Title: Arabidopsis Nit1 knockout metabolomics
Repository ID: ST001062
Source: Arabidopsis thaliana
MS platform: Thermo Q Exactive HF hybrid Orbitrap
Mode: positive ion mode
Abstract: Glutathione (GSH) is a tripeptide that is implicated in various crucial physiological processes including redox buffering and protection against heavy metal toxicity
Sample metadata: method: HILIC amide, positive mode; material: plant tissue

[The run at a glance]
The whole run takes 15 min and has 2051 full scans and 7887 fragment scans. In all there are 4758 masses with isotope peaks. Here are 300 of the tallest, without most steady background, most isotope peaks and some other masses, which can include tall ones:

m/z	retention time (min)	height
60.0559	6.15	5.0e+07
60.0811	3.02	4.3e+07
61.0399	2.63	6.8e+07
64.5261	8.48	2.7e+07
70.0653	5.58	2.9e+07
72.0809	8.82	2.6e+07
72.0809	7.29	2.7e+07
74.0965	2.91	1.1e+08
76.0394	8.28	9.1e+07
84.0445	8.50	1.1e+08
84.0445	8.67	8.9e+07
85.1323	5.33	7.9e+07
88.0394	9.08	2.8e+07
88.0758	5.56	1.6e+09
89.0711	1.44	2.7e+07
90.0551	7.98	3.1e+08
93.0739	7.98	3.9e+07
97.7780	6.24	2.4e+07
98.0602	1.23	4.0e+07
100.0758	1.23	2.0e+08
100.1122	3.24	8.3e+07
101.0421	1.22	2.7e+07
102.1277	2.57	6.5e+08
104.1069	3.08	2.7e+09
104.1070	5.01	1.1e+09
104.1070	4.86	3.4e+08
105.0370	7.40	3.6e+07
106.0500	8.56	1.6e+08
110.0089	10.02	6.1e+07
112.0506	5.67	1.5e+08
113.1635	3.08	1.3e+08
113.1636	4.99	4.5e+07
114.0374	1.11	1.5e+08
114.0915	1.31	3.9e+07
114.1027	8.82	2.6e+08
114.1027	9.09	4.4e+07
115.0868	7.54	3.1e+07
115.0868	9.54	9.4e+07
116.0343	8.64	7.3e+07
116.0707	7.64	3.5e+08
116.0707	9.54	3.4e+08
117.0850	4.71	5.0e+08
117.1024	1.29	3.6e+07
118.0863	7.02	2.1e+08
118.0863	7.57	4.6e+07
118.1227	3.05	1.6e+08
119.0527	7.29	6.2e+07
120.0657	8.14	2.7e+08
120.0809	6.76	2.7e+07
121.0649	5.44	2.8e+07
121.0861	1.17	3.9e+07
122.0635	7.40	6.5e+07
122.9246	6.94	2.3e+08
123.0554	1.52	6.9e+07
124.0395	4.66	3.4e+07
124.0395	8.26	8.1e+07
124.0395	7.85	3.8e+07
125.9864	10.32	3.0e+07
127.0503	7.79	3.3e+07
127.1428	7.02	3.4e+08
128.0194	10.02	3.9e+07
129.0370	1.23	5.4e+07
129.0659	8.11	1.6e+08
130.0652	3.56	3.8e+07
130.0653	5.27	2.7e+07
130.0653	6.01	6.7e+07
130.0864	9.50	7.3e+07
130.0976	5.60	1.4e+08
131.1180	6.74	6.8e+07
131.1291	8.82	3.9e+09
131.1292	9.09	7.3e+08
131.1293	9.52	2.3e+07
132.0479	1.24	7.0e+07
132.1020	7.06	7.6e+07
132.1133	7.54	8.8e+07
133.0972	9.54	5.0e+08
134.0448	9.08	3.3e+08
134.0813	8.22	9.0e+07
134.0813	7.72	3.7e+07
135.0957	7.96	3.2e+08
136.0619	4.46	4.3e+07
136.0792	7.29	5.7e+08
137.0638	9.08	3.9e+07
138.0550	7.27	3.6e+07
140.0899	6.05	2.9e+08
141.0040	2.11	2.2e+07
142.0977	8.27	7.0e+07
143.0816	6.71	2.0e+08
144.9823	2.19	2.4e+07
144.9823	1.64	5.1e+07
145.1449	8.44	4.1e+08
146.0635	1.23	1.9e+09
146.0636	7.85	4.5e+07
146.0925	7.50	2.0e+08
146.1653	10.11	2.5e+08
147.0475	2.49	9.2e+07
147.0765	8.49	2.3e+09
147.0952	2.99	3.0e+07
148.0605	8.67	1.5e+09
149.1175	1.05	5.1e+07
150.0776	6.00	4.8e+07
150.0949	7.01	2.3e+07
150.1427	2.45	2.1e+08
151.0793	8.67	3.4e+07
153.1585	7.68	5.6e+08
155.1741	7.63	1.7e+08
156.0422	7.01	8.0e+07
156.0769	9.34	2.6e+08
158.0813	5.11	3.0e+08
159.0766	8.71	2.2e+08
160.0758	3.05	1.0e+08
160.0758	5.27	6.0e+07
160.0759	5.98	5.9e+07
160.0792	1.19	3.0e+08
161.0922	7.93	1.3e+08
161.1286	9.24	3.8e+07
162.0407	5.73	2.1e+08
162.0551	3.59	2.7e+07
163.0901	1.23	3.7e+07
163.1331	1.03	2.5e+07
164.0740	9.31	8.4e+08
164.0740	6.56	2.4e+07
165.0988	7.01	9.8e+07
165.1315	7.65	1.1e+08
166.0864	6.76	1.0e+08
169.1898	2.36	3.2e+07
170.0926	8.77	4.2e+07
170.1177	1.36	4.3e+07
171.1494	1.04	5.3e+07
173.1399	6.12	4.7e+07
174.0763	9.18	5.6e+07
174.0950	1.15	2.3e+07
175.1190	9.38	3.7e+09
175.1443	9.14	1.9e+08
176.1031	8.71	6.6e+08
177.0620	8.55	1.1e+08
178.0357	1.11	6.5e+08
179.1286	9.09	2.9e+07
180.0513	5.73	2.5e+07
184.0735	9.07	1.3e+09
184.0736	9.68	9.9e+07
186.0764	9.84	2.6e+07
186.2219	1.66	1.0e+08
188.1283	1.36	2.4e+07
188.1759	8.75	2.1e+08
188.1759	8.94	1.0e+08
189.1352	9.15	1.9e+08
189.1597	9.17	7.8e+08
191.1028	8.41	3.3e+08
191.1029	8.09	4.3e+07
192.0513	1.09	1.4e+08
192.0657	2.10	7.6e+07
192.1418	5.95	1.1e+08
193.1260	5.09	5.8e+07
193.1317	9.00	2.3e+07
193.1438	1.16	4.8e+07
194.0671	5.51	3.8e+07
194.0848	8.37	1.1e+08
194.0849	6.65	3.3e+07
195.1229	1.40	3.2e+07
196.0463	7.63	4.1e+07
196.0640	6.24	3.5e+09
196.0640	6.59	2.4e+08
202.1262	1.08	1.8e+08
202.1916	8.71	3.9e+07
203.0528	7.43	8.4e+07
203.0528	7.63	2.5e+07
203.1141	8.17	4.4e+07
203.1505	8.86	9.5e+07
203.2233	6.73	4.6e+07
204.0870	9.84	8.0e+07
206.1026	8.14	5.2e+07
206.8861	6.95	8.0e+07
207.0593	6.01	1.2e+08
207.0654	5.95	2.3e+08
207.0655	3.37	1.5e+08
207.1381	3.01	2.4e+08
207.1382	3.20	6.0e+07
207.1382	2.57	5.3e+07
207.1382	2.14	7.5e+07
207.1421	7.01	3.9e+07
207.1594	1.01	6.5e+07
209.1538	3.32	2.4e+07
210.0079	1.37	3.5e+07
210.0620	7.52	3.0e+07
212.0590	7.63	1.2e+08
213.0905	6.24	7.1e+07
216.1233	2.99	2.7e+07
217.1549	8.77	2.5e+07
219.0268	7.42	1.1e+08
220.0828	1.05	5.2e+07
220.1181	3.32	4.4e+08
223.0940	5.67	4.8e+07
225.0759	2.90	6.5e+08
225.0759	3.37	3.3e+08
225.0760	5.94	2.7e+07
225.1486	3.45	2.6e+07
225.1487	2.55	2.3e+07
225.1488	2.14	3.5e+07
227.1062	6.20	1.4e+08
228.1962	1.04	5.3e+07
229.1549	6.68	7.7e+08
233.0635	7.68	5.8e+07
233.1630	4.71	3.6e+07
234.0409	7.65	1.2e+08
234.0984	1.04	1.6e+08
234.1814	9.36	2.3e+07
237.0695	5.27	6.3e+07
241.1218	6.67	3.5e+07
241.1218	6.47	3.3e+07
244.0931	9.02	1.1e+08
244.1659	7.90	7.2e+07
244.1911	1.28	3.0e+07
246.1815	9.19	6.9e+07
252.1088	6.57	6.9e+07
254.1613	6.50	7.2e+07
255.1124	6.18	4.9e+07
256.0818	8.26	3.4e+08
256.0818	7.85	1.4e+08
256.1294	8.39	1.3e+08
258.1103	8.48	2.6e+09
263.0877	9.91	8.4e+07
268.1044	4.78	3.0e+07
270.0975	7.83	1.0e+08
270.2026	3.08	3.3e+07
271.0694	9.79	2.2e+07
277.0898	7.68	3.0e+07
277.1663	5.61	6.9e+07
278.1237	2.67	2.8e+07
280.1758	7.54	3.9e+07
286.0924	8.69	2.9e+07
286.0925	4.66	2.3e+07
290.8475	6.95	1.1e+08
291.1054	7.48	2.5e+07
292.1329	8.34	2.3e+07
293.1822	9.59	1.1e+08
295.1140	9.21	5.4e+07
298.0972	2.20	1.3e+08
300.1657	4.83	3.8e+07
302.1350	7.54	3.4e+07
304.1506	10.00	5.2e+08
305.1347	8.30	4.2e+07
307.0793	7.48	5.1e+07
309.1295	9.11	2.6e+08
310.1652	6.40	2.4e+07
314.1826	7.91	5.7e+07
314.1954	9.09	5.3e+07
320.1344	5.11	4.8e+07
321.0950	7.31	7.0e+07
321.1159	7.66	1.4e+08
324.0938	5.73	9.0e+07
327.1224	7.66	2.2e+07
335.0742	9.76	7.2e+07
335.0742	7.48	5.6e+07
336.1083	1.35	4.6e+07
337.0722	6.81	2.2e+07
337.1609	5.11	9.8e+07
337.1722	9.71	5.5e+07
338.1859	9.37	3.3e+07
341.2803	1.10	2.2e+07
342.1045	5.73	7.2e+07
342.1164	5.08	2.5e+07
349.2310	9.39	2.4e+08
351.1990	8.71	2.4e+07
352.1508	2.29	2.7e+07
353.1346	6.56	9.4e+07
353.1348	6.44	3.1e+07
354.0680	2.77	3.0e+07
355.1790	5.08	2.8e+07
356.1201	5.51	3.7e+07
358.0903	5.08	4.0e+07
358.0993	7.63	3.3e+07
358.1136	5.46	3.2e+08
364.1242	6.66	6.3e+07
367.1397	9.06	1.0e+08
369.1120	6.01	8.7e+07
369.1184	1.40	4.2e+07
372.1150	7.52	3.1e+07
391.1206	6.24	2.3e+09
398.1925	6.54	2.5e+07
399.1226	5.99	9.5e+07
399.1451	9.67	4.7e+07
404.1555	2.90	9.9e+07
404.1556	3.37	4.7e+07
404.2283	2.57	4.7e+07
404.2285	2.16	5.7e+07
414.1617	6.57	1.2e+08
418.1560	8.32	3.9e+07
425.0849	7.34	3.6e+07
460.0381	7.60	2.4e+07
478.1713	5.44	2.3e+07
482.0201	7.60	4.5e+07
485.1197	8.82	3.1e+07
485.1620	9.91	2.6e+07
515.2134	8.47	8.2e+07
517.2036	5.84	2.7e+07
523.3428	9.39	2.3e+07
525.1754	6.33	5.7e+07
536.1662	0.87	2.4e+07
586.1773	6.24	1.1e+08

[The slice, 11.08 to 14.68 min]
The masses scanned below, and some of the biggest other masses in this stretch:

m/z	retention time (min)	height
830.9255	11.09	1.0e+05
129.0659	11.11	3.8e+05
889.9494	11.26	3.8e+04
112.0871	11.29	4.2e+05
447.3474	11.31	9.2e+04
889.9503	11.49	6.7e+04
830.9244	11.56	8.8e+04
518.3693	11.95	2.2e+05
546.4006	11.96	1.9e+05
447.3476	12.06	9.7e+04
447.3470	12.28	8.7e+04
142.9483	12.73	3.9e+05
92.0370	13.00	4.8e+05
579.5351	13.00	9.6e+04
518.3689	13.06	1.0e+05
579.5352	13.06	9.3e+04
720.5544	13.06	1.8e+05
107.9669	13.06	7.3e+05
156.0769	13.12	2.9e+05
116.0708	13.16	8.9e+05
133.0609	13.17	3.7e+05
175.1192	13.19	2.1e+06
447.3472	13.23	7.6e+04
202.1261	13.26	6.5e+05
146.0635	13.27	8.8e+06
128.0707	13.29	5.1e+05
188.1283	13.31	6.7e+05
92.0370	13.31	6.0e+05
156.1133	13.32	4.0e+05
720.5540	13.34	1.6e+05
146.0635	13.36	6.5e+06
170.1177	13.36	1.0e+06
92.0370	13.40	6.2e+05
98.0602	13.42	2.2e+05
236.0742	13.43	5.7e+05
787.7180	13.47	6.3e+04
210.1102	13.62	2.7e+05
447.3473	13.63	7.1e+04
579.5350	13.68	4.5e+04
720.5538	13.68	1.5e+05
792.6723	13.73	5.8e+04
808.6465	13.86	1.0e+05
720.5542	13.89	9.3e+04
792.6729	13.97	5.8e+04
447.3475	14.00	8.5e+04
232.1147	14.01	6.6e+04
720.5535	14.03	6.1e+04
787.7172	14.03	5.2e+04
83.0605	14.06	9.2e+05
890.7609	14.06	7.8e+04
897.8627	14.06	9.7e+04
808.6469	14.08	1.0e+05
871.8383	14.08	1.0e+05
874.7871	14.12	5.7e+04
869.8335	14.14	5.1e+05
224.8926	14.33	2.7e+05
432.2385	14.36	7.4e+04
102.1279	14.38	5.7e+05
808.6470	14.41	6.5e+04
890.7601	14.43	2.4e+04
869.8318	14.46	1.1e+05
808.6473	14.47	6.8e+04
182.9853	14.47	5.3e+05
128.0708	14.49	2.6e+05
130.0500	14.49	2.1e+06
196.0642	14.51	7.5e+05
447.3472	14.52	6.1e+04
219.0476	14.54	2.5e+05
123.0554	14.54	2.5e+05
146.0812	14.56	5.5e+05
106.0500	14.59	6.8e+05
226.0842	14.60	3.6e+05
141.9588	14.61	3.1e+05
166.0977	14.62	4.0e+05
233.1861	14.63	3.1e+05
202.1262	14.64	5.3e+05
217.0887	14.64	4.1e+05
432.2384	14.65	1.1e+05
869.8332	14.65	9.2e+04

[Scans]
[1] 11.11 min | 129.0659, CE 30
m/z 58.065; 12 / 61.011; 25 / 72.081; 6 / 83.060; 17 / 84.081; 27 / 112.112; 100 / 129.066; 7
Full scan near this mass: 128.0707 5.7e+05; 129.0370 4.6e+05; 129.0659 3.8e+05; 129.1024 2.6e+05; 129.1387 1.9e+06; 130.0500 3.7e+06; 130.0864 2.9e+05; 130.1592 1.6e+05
C5H9N2O2+; most likely C5H8N2O2 as [M+H]+. No structure assigned. Some main peaks are unassigned, so the spectrum may be mixed. The spectrum may be mixed.

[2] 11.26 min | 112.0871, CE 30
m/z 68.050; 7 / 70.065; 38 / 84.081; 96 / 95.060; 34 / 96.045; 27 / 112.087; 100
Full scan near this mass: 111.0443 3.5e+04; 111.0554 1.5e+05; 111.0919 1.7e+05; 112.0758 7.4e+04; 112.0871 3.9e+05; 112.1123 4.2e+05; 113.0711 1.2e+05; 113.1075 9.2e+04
The ion is C5H10N3+. The spectrum may be mixed.

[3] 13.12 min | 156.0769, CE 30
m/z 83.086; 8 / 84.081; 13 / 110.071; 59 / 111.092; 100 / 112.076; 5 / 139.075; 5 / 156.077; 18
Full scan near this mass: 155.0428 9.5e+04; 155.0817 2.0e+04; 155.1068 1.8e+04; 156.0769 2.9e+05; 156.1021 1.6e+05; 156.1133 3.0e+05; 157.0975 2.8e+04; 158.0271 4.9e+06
Likely histidine, NC(Cc1c[nH]cn1)C(=O)O (C6H9N3O2, [M+H]+). The spectrum may be mixed.

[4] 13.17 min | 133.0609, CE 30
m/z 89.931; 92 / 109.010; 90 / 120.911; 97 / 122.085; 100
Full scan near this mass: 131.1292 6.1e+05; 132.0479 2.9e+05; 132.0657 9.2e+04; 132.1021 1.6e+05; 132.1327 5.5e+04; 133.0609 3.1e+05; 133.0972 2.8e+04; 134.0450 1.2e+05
Best ion formula, uncertain: C4H9N2O3+. Some main peaks are unassigned, so the spectrum may be mixed.

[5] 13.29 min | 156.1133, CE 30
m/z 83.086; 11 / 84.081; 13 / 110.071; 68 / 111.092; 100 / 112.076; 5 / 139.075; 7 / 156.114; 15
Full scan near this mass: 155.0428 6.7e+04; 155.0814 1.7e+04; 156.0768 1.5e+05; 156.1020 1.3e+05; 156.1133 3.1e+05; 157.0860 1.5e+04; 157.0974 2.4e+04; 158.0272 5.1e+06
The ion is C7H14N3O+. Class: Carboxylic acids and derivatives.

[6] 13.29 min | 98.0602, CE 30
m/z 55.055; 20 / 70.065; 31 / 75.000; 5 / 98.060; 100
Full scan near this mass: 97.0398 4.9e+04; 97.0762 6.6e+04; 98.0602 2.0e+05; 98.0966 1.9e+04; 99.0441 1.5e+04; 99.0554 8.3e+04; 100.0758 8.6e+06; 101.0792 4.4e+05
The ion is C5H8NO+. Possibly formed in the source.

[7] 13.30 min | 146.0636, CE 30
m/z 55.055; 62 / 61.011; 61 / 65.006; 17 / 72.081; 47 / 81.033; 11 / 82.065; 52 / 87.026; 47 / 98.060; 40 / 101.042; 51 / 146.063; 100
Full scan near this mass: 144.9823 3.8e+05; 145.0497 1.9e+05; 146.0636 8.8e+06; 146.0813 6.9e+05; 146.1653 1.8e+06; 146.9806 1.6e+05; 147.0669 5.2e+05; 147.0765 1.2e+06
The ion is C6H12NOS+. Class: Sulfoxides.

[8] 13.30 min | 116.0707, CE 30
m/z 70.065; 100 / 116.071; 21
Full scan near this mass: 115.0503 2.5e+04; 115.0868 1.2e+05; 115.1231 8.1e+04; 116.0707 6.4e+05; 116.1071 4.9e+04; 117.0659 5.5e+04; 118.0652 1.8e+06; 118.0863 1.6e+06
The ion is C5H10NO2+. Class: Carboxylic acids and derivatives. Possibly formed in the source.

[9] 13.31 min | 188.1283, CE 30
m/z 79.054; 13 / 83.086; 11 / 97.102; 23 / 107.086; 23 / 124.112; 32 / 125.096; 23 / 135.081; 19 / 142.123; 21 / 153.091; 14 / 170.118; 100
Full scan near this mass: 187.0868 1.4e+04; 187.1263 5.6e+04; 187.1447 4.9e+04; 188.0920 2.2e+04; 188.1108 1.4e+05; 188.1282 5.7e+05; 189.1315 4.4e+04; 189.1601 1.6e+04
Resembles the [M+H]+ spectrum of Azelaic acid (O=C(O)CCCCCCCC(=O)O, m/z 189.1121); the precursor differs by +HN -O. Formula C9H17NO3, [M+H]+. The scaffold is a hypothesis.

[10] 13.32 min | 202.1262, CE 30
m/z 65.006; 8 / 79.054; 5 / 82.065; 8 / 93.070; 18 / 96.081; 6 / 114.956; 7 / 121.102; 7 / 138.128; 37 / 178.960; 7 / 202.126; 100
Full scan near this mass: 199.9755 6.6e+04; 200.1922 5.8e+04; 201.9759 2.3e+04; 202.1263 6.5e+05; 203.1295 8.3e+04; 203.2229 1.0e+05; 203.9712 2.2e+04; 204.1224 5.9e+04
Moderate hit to 9-methanesulfinylnonanenitrile, C(C#N)CCCCCCCS(C)=O; C10H19NOS as [M+H]+. The formula is firmer than the structure. Class: Organosulfur compounds / Sulfoxides.

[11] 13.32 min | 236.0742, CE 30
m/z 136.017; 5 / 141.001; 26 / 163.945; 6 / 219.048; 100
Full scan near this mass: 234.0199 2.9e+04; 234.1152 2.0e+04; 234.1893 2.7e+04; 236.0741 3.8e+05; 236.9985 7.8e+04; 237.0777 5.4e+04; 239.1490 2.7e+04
The ion is C12H14NO2S+.

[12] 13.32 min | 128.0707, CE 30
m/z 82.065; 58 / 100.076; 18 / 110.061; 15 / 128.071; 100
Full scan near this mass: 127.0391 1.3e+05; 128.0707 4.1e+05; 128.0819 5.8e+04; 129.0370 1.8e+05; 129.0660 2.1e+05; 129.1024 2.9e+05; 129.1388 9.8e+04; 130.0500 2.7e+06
The ion is C6H10NO2+.

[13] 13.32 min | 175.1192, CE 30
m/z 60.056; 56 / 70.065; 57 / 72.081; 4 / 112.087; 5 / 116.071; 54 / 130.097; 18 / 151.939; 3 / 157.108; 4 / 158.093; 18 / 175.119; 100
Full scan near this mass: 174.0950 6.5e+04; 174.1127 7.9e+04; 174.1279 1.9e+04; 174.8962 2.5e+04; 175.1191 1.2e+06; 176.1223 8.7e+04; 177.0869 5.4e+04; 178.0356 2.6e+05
C6H14N4O2, seen as [M+H]+. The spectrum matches Arginine, C(CCN=C(N)N)C(N)C(=O)O (MSI level 2). Compound class: Carboxylic acids and derivatives.

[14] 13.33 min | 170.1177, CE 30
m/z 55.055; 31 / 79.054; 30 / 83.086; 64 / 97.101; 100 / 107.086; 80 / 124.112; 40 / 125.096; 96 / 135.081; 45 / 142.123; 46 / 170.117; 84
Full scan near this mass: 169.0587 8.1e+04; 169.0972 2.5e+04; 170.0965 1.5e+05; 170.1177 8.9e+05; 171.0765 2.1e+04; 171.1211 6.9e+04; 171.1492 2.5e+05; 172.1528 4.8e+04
The ion is C9H16NO2+.

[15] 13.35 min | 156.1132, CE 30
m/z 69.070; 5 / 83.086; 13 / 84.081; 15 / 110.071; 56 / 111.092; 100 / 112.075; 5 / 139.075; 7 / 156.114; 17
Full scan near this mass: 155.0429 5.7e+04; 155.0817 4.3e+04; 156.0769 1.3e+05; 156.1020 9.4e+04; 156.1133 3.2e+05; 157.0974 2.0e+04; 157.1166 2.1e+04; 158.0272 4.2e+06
C7H14N3O+; most likely C7H13N3O as [M+H]+. No structure assigned. Class: Carboxylic acids and derivatives.

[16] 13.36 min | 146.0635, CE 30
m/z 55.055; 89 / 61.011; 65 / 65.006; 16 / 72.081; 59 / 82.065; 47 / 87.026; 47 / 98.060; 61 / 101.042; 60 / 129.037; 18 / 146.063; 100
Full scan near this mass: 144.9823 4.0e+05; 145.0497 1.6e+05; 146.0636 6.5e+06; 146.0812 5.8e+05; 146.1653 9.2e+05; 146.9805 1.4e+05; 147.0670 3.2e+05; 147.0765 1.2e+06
The ion is C6H12NOS+. Class: Sulfoxides.

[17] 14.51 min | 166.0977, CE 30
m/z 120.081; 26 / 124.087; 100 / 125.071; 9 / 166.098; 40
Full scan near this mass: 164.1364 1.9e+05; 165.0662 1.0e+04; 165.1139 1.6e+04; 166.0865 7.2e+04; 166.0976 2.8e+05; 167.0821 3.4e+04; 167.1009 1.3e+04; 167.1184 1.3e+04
C8H12N3O+; most likely C8H11N3O as [M+H]+. No structure assigned.

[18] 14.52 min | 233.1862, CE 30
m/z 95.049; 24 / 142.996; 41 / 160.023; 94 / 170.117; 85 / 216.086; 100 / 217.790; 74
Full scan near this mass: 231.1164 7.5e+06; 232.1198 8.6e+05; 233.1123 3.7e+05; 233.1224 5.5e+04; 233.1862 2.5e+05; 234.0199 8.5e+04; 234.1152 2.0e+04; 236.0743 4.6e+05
Best ion formula, uncertain: C11H25N2O3+. Some main peaks are unassigned, so the spectrum may be mixed. The spectrum may be mixed.

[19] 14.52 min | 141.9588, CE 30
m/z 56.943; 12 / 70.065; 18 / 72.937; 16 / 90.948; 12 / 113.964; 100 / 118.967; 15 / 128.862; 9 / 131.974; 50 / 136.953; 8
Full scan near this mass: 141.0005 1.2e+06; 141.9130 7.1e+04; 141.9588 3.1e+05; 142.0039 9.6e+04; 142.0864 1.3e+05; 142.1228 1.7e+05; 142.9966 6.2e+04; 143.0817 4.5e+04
Reads as inorganic or metal-containing ion. The spectrum may be mixed.

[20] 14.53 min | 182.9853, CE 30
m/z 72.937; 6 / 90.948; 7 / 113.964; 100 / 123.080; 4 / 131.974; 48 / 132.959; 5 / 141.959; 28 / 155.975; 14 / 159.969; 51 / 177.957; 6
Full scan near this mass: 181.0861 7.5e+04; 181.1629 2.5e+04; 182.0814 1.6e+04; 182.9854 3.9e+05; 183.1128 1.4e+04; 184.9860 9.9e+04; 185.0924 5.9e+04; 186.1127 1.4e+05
Reads as inorganic or metal-containing ion.

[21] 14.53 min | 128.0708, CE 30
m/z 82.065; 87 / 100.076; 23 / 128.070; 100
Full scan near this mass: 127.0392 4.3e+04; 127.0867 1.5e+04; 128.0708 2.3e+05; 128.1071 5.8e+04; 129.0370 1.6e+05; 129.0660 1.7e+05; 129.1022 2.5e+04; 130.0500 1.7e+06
The ion is C6H10NO2+. This scan alone may not settle the call.
Structure candidates for C6H9NO2 [M+H]+, most likely first: 5-methylidenepyrrolidine-2-carboxylic acid, C=C1CCC(C(=O)O)N1 (0.06); 5-methyl-2,3-dihydro-1H-pyrrole-2-carboxylic acid, CC1=CCC(C(=O)O)N1 (0.03); 4-methyl-2,3-dihydro-1H-pyrrole-2-carboxylic acid, CC1=CNC(C(=O)O)C1 (0.03); not listed (0.88)

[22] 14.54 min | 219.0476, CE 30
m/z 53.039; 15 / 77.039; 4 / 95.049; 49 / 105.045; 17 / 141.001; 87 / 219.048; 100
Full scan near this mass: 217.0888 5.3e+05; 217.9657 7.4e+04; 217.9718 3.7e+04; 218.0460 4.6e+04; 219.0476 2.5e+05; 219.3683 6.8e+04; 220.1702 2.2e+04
Likely Diphenylsulfone, O=S(=O)(c1ccccc1)c1ccccc1 (C12H10O2S, [M+H]+). Class: Benzene and substituted derivatives.
Structure candidates for C12H10O2S [M+H]+, most likely first: Diphenylsulfone, O=S(=O)(c1ccccc1)c1ccccc1 (0.90); not listed (0.10)

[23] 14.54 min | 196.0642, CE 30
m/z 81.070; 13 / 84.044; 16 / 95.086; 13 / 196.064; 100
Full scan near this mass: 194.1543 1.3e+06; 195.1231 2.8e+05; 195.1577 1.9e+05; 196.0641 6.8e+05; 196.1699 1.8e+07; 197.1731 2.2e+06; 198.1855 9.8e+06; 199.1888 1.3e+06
Likely MES, O=S(=O)(O)CCN1CCOCC1 (C6H13NO4S, [M+H]+). This scan alone may not settle the call. The spectrum may be mixed.
Structure candidates for C6H13NO4S [M+H]+, most likely first: MES, O=S(=O)(O)CCN1CCOCC1 (0.88); not listed (0.12)

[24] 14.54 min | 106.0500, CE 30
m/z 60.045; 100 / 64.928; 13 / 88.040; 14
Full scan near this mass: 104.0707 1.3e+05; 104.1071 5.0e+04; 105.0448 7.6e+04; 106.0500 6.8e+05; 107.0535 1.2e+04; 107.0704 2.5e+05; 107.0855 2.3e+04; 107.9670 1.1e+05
[M+H]+ of C3H7NO3; best candidate, uncertain: SERINE, NC(CO)C(=O)O. Class: Carboxylic acids and derivatives.
Structure candidates for C3H7NO3 [M+H]+, most likely first: SERINE, NC(CO)C(=O)O (0.62); not listed (0.38)

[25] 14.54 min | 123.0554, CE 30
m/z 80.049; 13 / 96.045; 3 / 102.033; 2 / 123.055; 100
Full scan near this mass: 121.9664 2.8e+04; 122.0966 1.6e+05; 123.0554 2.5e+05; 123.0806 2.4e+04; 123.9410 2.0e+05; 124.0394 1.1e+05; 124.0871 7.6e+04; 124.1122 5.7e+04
[M+H]+ of C6H6N2O; best candidate, uncertain: Nicotinamide, NC(=O)c1cccnc1.
Structure candidates for C6H6N2O [M+H]+, most likely first: Nicotinamide, NC(=O)c1cccnc1 (0.60); Isonicotinamide, NC(=O)c1ccncc1 (0.13); not listed (0.27)

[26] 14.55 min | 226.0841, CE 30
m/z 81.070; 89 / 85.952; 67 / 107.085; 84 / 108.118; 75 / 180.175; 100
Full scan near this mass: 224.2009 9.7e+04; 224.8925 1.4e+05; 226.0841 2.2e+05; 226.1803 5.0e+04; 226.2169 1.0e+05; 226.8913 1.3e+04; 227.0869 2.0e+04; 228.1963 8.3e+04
The ion is C9H17KNO3+. This ion alone may not settle the call.

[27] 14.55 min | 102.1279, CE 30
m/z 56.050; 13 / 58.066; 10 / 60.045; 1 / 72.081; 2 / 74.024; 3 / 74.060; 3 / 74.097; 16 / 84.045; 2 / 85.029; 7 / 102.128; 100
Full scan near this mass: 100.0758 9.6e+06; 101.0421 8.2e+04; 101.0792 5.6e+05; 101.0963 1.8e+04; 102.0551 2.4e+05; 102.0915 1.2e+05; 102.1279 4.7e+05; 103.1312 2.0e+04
[M+H]+ of C6H15N; best candidate, uncertain: Triethylamine, CCN(CC)CC. Class: Organonitrogen compounds.
Structure candidates for C6H15N [M+H]+, most likely first: Triethylamine, CCN(CC)CC (0.68); hexylamine, CCCCCCN (0.05); not listed (0.27)

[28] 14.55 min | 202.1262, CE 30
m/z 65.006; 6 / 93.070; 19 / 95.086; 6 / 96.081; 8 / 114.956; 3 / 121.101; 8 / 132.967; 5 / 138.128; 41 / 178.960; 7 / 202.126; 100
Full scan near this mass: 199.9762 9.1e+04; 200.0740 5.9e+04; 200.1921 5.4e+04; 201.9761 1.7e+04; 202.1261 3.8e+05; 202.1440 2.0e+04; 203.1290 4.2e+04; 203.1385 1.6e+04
Likely 9-methanesulfinylnonanenitrile, C[S+]([O-])CCCCCCCCC#N (C10H19NOS, [M+H]+). Class: Sulfoxides.
Structure candidates for C10H19NOS [M+H]+, most likely first: 9-methanesulfinylnonanenitrile, C[S+]([O-])CCCCCCCCC#N (0.78); not listed (0.22)

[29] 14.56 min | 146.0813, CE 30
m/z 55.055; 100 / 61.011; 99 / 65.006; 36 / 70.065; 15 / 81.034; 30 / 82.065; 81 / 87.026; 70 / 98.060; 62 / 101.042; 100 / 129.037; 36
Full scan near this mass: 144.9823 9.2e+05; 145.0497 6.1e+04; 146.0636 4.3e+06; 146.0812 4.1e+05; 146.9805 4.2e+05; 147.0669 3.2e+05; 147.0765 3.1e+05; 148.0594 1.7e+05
The ion is C6H12NO3+. The spectrum may be mixed.

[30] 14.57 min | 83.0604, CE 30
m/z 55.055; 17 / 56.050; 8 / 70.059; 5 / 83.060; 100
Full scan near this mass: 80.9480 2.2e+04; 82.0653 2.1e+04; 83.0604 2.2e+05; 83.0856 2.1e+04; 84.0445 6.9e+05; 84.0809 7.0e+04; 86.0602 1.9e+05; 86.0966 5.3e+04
The ion is C4H7N2+.

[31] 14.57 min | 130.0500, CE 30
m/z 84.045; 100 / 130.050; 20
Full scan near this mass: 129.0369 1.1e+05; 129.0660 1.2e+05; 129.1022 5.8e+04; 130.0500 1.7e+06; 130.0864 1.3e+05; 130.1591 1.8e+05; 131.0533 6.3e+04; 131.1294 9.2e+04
C5H8NO3+; most likely C5H7NO3 as [M+H]+. No structure assigned.
Structure candidates for C5H7NO3 [M+H]+, most likely first: Pyroglutamic acid, O=C1CCC(C(=O)O)N1 (0.30); not listed (0.70)

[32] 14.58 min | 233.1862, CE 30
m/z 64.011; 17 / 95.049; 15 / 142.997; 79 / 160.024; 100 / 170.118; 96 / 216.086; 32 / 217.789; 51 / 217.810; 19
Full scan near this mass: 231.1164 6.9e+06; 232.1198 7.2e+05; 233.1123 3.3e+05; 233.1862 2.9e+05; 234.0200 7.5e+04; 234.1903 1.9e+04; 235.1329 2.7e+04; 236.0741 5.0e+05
Best ion formula, uncertain: C11H25N2O3+. Some main peaks are unassigned, so the spectrum may be mixed. The spectrum may be mixed.

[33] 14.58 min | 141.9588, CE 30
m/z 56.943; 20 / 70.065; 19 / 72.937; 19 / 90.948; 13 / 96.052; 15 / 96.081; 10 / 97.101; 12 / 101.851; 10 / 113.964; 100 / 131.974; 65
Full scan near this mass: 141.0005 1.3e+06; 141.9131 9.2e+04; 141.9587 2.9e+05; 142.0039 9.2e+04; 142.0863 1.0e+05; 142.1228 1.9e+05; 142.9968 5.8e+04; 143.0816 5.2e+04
Reads as inorganic or metal-containing ion. The spectrum may be mixed.

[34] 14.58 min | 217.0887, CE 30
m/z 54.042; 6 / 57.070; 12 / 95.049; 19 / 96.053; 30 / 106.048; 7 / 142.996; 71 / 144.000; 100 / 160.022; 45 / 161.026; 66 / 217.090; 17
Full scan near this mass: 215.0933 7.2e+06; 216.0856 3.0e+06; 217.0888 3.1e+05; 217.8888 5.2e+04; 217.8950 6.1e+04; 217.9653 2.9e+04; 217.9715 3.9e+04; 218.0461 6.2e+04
Reads as magnesium adduct ion (MgC4H16N3O4Na+).

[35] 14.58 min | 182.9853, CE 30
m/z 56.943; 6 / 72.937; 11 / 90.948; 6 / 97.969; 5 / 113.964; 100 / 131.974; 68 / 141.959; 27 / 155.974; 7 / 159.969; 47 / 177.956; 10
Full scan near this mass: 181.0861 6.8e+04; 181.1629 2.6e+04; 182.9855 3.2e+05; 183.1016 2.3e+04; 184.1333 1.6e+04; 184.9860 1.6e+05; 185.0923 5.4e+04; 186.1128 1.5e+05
Reads as inorganic or metal-containing ion.

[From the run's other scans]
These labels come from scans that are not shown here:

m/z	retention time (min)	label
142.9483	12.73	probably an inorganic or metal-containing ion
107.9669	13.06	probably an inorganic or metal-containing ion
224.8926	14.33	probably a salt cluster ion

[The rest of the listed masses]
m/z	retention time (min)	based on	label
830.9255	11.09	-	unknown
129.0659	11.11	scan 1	probably C5H8N2O2 [M+H]+ (the spectrum may be mixed)
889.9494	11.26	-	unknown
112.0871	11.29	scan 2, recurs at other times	probably C5H10N3+ (the spectrum may be mixed) (perhaps background, or a peak's tail)
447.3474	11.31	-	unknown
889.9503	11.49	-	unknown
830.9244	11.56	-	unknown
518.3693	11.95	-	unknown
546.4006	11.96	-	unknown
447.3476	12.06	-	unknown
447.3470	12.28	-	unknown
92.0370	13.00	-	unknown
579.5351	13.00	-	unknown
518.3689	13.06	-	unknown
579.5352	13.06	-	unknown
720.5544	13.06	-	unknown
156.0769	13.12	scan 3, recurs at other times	likely histidine, C6H9N3O2 [M+H]+ (the spectrum may be mixed) (perhaps background, or a peak's tail)
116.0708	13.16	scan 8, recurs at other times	C5H10NO2+ (perhaps background, or a peak's tail)
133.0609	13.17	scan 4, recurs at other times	tentatively C4H9N2O3+ (the spectrum may be mixed) (perhaps background, or a peak's tail)
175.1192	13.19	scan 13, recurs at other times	putatively Arginine, C6H14N4O2 [M+H]+ (perhaps background, or a peak's tail)
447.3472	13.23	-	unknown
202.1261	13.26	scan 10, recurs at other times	tentatively 9-methanesulfinylnonanenitrile or an isomer, C10H19NOS [M+H]+ (perhaps background, or a peak's tail)
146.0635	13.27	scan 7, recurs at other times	C6H12NOS+ (perhaps background, or a peak's tail)
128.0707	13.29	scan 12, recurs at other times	C6H10NO2+ (perhaps background, or a peak's tail)
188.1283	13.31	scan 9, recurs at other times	probably C9H17NO3 [M+H]+ (perhaps background, or a peak's tail)
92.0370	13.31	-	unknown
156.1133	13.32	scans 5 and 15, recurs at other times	probably C7H13N3O [M+H]+ (perhaps background, or a peak's tail)
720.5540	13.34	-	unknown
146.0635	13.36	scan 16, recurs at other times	C6H12NOS+ (perhaps background, or a peak's tail)
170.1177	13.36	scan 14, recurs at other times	C9H16NO2+ (perhaps background, or a peak's tail)
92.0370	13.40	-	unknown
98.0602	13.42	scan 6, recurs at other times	C5H8NO+ (perhaps background, or a peak's tail)
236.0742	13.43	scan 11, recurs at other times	C12H14NO2S+ (perhaps background, or a peak's tail)
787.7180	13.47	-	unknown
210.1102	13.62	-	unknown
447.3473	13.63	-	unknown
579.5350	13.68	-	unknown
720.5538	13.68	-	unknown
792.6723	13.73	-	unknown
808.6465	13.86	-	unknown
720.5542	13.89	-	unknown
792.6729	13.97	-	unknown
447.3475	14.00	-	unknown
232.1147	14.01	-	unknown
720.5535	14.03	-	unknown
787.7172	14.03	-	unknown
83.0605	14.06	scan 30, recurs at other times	probably C4H7N2+ (perhaps background, or a peak's tail)
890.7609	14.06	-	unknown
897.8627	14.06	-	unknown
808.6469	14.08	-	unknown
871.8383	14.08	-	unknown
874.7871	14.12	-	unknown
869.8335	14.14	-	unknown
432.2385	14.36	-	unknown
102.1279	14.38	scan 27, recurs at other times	tentatively Triethylamine, C6H15N [M+H]+, usually a lab contaminant (perhaps background, or a peak's tail)
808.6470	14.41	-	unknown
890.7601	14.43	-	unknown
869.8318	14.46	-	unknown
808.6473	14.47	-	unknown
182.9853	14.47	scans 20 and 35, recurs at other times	probably an inorganic or metal-containing ion (perhaps background, or a peak's tail)
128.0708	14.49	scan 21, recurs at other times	probably C6H10NO2+ (perhaps background, or a peak's tail)
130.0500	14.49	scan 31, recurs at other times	probably C5H7NO3 [M+H]+ (perhaps background, or a peak's tail)
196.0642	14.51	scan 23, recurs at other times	likely MES, C6H13NO4S [M+H]+ (the spectrum may be mixed), usually a lab contaminant (perhaps background, or a peak's tail)
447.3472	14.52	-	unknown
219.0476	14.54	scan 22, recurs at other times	likely Diphenylsulfone, C12H10O2S [M+H]+, usually a lab contaminant (perhaps background, or a peak's tail)
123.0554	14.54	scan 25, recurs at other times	tentatively Nicotinamide, C6H6N2O [M+H]+ (perhaps background, or a peak's tail)
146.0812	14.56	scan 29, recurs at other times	probably C6H12NO3+ (the spectrum may be mixed) (perhaps background, or a peak's tail)
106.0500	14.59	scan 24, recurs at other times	tentatively SERINE, C3H7NO3 [M+H]+ (perhaps background, or a peak's tail)
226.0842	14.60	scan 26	probably C9H17KNO3+
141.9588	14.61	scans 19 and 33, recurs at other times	probably an inorganic or metal-containing ion (perhaps background, or a peak's tail)
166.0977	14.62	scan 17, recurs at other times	probably C8H11N3O [M+H]+ (perhaps background, or a peak's tail)
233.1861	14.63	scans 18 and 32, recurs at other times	tentatively C11H25N2O3+ (the spectrum may be mixed) (perhaps background, or a peak's tail)
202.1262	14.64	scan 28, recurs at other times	likely 9-methanesulfinylnonanenitrile, C10H19NOS [M+H]+ (perhaps background, or a peak's tail)
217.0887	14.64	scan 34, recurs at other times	probably a magnesium adduct ion (perhaps background, or a peak's tail)
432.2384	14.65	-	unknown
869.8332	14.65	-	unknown